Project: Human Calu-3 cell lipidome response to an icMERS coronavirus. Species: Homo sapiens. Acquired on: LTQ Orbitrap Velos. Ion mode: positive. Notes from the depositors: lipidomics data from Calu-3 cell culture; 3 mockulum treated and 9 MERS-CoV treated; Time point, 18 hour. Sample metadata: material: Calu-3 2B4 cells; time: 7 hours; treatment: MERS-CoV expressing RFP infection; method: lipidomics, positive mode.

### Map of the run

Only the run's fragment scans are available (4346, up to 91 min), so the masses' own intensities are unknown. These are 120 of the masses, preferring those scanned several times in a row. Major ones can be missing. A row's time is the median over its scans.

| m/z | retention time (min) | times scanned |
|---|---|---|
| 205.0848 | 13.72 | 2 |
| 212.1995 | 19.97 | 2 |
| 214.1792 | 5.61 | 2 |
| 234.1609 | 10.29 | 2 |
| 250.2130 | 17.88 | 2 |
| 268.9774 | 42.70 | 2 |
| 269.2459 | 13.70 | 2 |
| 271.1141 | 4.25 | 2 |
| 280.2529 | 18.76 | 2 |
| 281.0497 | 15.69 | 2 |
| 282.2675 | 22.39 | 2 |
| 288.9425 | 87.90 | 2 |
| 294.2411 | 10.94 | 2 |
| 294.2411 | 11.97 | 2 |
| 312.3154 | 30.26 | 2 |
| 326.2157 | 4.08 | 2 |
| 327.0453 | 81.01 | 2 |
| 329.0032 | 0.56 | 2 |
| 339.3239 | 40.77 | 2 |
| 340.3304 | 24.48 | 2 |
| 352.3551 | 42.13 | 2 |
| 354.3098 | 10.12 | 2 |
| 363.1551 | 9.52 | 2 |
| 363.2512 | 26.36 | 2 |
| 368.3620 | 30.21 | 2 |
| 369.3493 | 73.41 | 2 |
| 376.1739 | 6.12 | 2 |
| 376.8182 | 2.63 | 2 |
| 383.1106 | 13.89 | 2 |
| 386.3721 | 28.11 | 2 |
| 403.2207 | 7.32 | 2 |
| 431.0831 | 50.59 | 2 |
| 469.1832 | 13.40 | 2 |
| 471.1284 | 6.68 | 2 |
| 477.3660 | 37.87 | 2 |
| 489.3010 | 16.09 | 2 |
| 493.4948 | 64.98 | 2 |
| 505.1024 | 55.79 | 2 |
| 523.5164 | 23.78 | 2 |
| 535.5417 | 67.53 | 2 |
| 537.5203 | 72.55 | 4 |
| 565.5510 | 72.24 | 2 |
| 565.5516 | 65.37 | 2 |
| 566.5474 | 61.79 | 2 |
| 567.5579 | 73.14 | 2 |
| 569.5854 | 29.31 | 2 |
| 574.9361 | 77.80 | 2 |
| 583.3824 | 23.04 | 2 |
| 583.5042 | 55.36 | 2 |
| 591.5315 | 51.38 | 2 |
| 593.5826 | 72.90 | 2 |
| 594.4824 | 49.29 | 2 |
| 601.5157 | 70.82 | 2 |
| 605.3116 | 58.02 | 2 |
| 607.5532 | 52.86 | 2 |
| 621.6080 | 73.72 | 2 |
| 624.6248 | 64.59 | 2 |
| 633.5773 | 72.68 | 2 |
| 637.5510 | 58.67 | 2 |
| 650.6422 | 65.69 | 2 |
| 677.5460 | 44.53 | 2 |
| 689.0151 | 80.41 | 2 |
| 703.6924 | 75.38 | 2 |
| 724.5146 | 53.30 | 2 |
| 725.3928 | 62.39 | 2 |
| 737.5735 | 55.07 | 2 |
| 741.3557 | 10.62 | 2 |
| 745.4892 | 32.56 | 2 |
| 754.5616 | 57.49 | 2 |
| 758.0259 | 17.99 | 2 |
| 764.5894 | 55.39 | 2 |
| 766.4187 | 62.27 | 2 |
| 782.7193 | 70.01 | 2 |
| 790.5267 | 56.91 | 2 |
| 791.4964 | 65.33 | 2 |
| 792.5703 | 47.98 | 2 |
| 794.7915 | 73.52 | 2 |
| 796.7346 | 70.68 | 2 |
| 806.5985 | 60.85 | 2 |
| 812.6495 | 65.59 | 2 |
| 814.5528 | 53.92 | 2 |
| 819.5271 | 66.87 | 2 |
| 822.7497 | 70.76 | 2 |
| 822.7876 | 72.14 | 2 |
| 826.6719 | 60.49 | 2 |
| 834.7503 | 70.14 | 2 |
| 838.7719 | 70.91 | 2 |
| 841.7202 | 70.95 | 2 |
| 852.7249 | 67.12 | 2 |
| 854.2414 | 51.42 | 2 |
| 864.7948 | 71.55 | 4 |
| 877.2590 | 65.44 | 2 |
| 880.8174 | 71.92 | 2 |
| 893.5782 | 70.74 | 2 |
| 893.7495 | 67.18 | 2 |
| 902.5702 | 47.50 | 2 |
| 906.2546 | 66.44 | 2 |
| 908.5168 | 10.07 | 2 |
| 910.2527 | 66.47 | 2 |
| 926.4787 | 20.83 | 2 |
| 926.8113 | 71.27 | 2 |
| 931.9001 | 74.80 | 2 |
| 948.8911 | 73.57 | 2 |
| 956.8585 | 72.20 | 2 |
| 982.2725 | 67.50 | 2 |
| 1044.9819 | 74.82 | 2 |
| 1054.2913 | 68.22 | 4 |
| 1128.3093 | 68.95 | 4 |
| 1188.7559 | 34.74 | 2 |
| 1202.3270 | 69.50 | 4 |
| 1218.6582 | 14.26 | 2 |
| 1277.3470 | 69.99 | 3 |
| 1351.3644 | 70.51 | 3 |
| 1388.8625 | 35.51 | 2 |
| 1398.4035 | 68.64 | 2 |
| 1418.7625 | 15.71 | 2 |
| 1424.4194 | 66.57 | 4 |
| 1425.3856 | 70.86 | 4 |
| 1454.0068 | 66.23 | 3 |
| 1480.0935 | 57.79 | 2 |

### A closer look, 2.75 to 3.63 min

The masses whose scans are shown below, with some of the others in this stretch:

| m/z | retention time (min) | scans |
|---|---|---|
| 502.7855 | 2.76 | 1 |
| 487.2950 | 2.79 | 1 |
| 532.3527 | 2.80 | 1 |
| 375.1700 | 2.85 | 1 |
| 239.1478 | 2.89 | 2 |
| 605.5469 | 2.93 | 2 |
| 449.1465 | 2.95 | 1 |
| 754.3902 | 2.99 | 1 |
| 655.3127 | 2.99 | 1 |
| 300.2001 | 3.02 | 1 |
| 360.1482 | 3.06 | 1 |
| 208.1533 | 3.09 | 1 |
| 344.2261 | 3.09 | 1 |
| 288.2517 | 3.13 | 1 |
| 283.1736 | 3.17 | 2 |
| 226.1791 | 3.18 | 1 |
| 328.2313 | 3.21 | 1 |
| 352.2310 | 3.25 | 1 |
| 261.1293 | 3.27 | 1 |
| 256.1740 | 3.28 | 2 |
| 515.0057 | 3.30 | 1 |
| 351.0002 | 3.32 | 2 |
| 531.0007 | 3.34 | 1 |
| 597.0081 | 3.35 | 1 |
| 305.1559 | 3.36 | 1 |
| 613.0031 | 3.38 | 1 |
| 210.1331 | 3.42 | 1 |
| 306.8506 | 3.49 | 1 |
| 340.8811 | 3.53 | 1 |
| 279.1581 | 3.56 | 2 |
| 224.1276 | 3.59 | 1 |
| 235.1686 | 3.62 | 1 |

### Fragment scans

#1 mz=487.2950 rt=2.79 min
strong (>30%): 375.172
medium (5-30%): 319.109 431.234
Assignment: Tentatively CC(C)(C)c1cc2c(c(C(C)(C)C)c1)OP(=O)(O)Oc1c(cc(C(C)(C)C)cc1C(C)(C)C)C2 (C29H43O4P, [M+H]+). Estimated probability 0.54. Likely class: Organic phosphoric acids and derivatives.
Candidates for C29H43O4P [M+H]+, with the chance of each: CC(C)(C)c1cc2c(c(C(C)(C)C)c1)OP(=O)(O)Oc1c(cc(C(C)(C)C)cc1C(C)(C)C)C2, p=54%; CC(C)(C)c1ccc2c(C(C)(C)C)c1Cc1c(C(C)(C)C)ccc(c1C(C)(C)C)OP(=O)(O)O2, p=4%; COP1(=O)Oc2c(cc(C(C)(C)C)cc2C(C)(C)C)-c2cc(C(C)(C)C)cc(C(C)(C)C)c2O1, p=4%; CC(C)(C)c1cc2c(c(C(C)(C)C)c1)Cc1c(cc(C(C)(C)C)cc1C(C)(C)C)OP(=O)(O)O2, p=4%; other, p=34%
Peak formulas, by exact mass: 319.109 C17H20O4P+; 375.172 C21H28O4P+; 431.234 C25H36O4P+ (loss of C4H8)

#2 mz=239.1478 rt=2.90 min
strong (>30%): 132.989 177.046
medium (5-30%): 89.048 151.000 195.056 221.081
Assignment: Ion formula C10H23O6+; adduct and structure open. A better scan would help confirm this. Much of the strong signal is not assigned to this ion.

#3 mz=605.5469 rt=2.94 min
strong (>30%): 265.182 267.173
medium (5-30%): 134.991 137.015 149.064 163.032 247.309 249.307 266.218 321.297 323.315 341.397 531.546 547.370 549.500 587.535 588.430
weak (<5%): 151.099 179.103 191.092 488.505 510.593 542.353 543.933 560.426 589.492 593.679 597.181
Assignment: Ion formula C39H73O4+; adduct and structure open. A better scan would help confirm this.

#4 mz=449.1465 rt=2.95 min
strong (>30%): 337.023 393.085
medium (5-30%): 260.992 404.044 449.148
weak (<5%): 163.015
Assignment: Best ion formula, uncertain: C19H31O8P2+. A better scan would help confirm this. Estimated probability 0.67.
Candidates for C19H30O8P2 [M+H]+, with the chance of each: CC(C)(C)c1ccc(OP2(=O)OCC3(COP(=O)(O)OC3)CO2)c(C(C)(C)C)c1, p=32%; other, p=68%
Peak formulas, by exact mass: 260.992 C5H11O8P2+; 337.023 C11H15O8P2+; 393.085 C15H23O8P2+ (loss of C4H8); 449.148 C19H31O8P2+ (precursor)

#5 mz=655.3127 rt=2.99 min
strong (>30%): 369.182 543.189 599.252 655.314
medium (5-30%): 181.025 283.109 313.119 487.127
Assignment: Mass differences fit C4H8 to 599.252. Tentative formulas, best first: C40H44N2NaO5+, score 0.21.

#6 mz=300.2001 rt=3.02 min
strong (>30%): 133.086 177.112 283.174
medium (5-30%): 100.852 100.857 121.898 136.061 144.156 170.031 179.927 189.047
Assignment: C12H26O7, seen as [M+NH4]+; assigned to Hexaethylene glycol, OCCOCCOCCOCCOCCOCCO. Estimated probability 0.90. Likely class: Organooxygen compounds. A better scan would help confirm this.
Candidates for C12H26O7 [M+NH4]+, with the chance of each: Hexaethylene glycol, OCCOCCOCCOCCOCCOCCO, p=90%; other, p=10%
Peak formulas, by exact mass: 133.086 C6H13O3+ (piece *CCOCCOCCO); 283.174 C12H27O7+ (loss of NH3)

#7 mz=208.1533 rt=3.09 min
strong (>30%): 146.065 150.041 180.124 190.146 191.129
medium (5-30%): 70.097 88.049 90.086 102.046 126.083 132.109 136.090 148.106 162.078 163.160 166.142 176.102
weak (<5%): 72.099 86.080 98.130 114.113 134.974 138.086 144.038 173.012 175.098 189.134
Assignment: Best ion formula, uncertain: C9H22NO4+. A better scan would help confirm this. Much of the strong signal is not assigned to this ion.

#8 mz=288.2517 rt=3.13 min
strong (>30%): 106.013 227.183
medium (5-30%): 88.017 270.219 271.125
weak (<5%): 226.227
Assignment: Best ion formula, uncertain: C16H34NO3+. A better scan would help confirm this. Much of the strong signal is not assigned to this ion.

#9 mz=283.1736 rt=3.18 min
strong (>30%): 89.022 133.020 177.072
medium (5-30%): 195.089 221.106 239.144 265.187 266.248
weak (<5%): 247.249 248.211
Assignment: Best ion formula, uncertain: C12H27O7+. A better scan would help confirm this. Much of the strong signal is not assigned to this ion.

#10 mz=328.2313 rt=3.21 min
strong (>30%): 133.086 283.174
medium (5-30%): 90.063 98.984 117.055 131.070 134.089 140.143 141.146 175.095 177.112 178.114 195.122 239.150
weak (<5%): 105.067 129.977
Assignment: Ion C14H34NO7+, likely [M+NH4]+ of C14H30O7; structure open. Estimated probability 0.79. Likely class: Organooxygen compounds.
Candidates for C14H30O7 [M+NH4]+, with the chance of each: CCOCCOCCOCCOCCOCCOCCO, p=47%; other, p=53%
Peak formulas, by exact mass: 117.055 C5H9O3+; 131.070 C6H11O3+; 133.086 C6H13O3+; 175.095 C8H15O4+; 177.112 C8H17O4+; 195.122 C8H19O5+; 283.174 C12H27O7+ (loss of C2H7N)

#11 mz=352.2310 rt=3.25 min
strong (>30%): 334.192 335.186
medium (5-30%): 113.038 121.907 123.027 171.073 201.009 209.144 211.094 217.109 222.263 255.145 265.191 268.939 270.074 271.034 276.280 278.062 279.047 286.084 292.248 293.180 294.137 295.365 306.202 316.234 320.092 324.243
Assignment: Ion formula C16H34NO7+; adduct and structure open. A better scan would help confirm this. Much of the strong signal is not assigned to this ion.

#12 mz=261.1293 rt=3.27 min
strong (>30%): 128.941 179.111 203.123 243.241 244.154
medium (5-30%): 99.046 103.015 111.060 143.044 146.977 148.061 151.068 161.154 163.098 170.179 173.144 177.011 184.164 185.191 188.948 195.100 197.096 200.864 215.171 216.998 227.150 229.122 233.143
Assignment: Best ion formula, uncertain: C10H22NaO6+. This ion alone may not settle the call. Much of the strong signal is not assigned to this ion.

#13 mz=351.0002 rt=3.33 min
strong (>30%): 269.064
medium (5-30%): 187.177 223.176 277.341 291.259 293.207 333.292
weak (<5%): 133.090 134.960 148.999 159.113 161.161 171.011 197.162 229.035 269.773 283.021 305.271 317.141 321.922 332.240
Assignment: Probably not a sample metabolite as such: salt cluster ion, C8H12O8Na5+. A better scan would help confirm this. Estimated probability 0.77.

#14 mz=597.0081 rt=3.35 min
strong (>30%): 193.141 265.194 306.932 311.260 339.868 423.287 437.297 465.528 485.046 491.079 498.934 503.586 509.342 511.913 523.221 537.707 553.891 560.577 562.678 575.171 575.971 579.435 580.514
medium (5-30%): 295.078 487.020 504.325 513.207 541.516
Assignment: Probably not a sample metabolite as such: salt cluster ion, C14H21O14Na8+. A better scan would help confirm this. Estimated probability 0.92.

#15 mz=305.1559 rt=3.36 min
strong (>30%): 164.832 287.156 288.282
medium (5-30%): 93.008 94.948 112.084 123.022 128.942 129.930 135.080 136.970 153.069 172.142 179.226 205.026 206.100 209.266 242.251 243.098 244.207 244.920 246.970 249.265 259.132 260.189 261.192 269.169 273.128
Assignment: Best ion formula, uncertain: C12H26NaO7+. This ion alone may not settle the call. Much of the strong signal is not assigned to this ion.

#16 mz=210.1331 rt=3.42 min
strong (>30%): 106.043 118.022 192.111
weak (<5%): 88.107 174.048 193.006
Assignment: Best ion formula, uncertain: C8H20NO5+. A better scan would help confirm this. Much of the strong signal is not assigned to this ion.

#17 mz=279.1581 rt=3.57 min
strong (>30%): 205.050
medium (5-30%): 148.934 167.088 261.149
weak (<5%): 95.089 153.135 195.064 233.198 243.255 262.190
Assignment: Ion formula C16H23O4+; adduct and structure open. A better scan would help confirm this. Much of the strong signal is not assigned to this ion.

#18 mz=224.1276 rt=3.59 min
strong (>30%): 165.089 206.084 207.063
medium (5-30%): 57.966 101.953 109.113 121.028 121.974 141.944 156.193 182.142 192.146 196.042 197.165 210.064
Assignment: Best ion formula, uncertain: C12H18NO3+. A better scan would help confirm this. Much of the strong signal is not assigned to this ion.

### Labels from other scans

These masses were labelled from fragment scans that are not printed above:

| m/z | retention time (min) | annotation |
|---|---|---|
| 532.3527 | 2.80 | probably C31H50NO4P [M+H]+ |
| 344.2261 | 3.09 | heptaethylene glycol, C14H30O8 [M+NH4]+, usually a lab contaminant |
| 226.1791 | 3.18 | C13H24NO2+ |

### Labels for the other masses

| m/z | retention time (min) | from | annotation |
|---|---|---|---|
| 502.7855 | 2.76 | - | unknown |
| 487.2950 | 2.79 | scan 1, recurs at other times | tentatively CC(C)(C)c1cc2c(c(C(C)(C)C)c1)OP(=O)(O)Oc1c(cc(C(C)(C)C)cc1C(C)(C)C)C2, C29H43O4P [M+H]+, usually a lab contaminant (perhaps background, or a peak's tail) |
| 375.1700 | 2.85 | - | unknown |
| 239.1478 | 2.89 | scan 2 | probably C10H23O6+ (the spectrum may be mixed) |
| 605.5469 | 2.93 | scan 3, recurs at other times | probably C39H73O4+ (perhaps background, or a peak's tail) |
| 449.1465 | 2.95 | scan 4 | tentatively C19H31O8P2+ |
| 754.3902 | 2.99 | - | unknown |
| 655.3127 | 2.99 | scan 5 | unknown |
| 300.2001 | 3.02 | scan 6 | likely Hexaethylene glycol, C12H26O7 [M+NH4]+, usually a lab contaminant |
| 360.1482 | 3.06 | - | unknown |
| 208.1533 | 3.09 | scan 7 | tentatively C9H22NO4+ (the spectrum may be mixed) |
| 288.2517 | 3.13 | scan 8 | tentatively C16H34NO3+ (the spectrum may be mixed) |
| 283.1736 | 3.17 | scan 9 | tentatively C12H27O7+ (the spectrum may be mixed) |
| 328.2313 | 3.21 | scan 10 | probably C14H30O7 [M+NH4]+ |
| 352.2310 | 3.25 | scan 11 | probably C16H34NO7+ (the spectrum may be mixed) |
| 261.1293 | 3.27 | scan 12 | tentatively C10H22NaO6+ (the spectrum may be mixed) |
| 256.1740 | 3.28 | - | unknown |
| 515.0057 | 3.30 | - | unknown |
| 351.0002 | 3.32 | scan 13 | probably a salt cluster ion |
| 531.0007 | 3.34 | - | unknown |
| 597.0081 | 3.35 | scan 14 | probably a salt cluster ion |
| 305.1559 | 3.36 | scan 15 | tentatively C12H26NaO7+ (the spectrum may be mixed) |
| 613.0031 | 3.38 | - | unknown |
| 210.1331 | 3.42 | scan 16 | tentatively C8H20NO5+ (the spectrum may be mixed) |
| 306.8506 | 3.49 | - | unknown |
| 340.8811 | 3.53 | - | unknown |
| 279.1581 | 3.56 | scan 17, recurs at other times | probably C16H23O4+ (the spectrum may be mixed) (perhaps background, or a peak's tail) |
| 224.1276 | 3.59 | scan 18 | tentatively C12H18NO3+ (the spectrum may be mixed) |
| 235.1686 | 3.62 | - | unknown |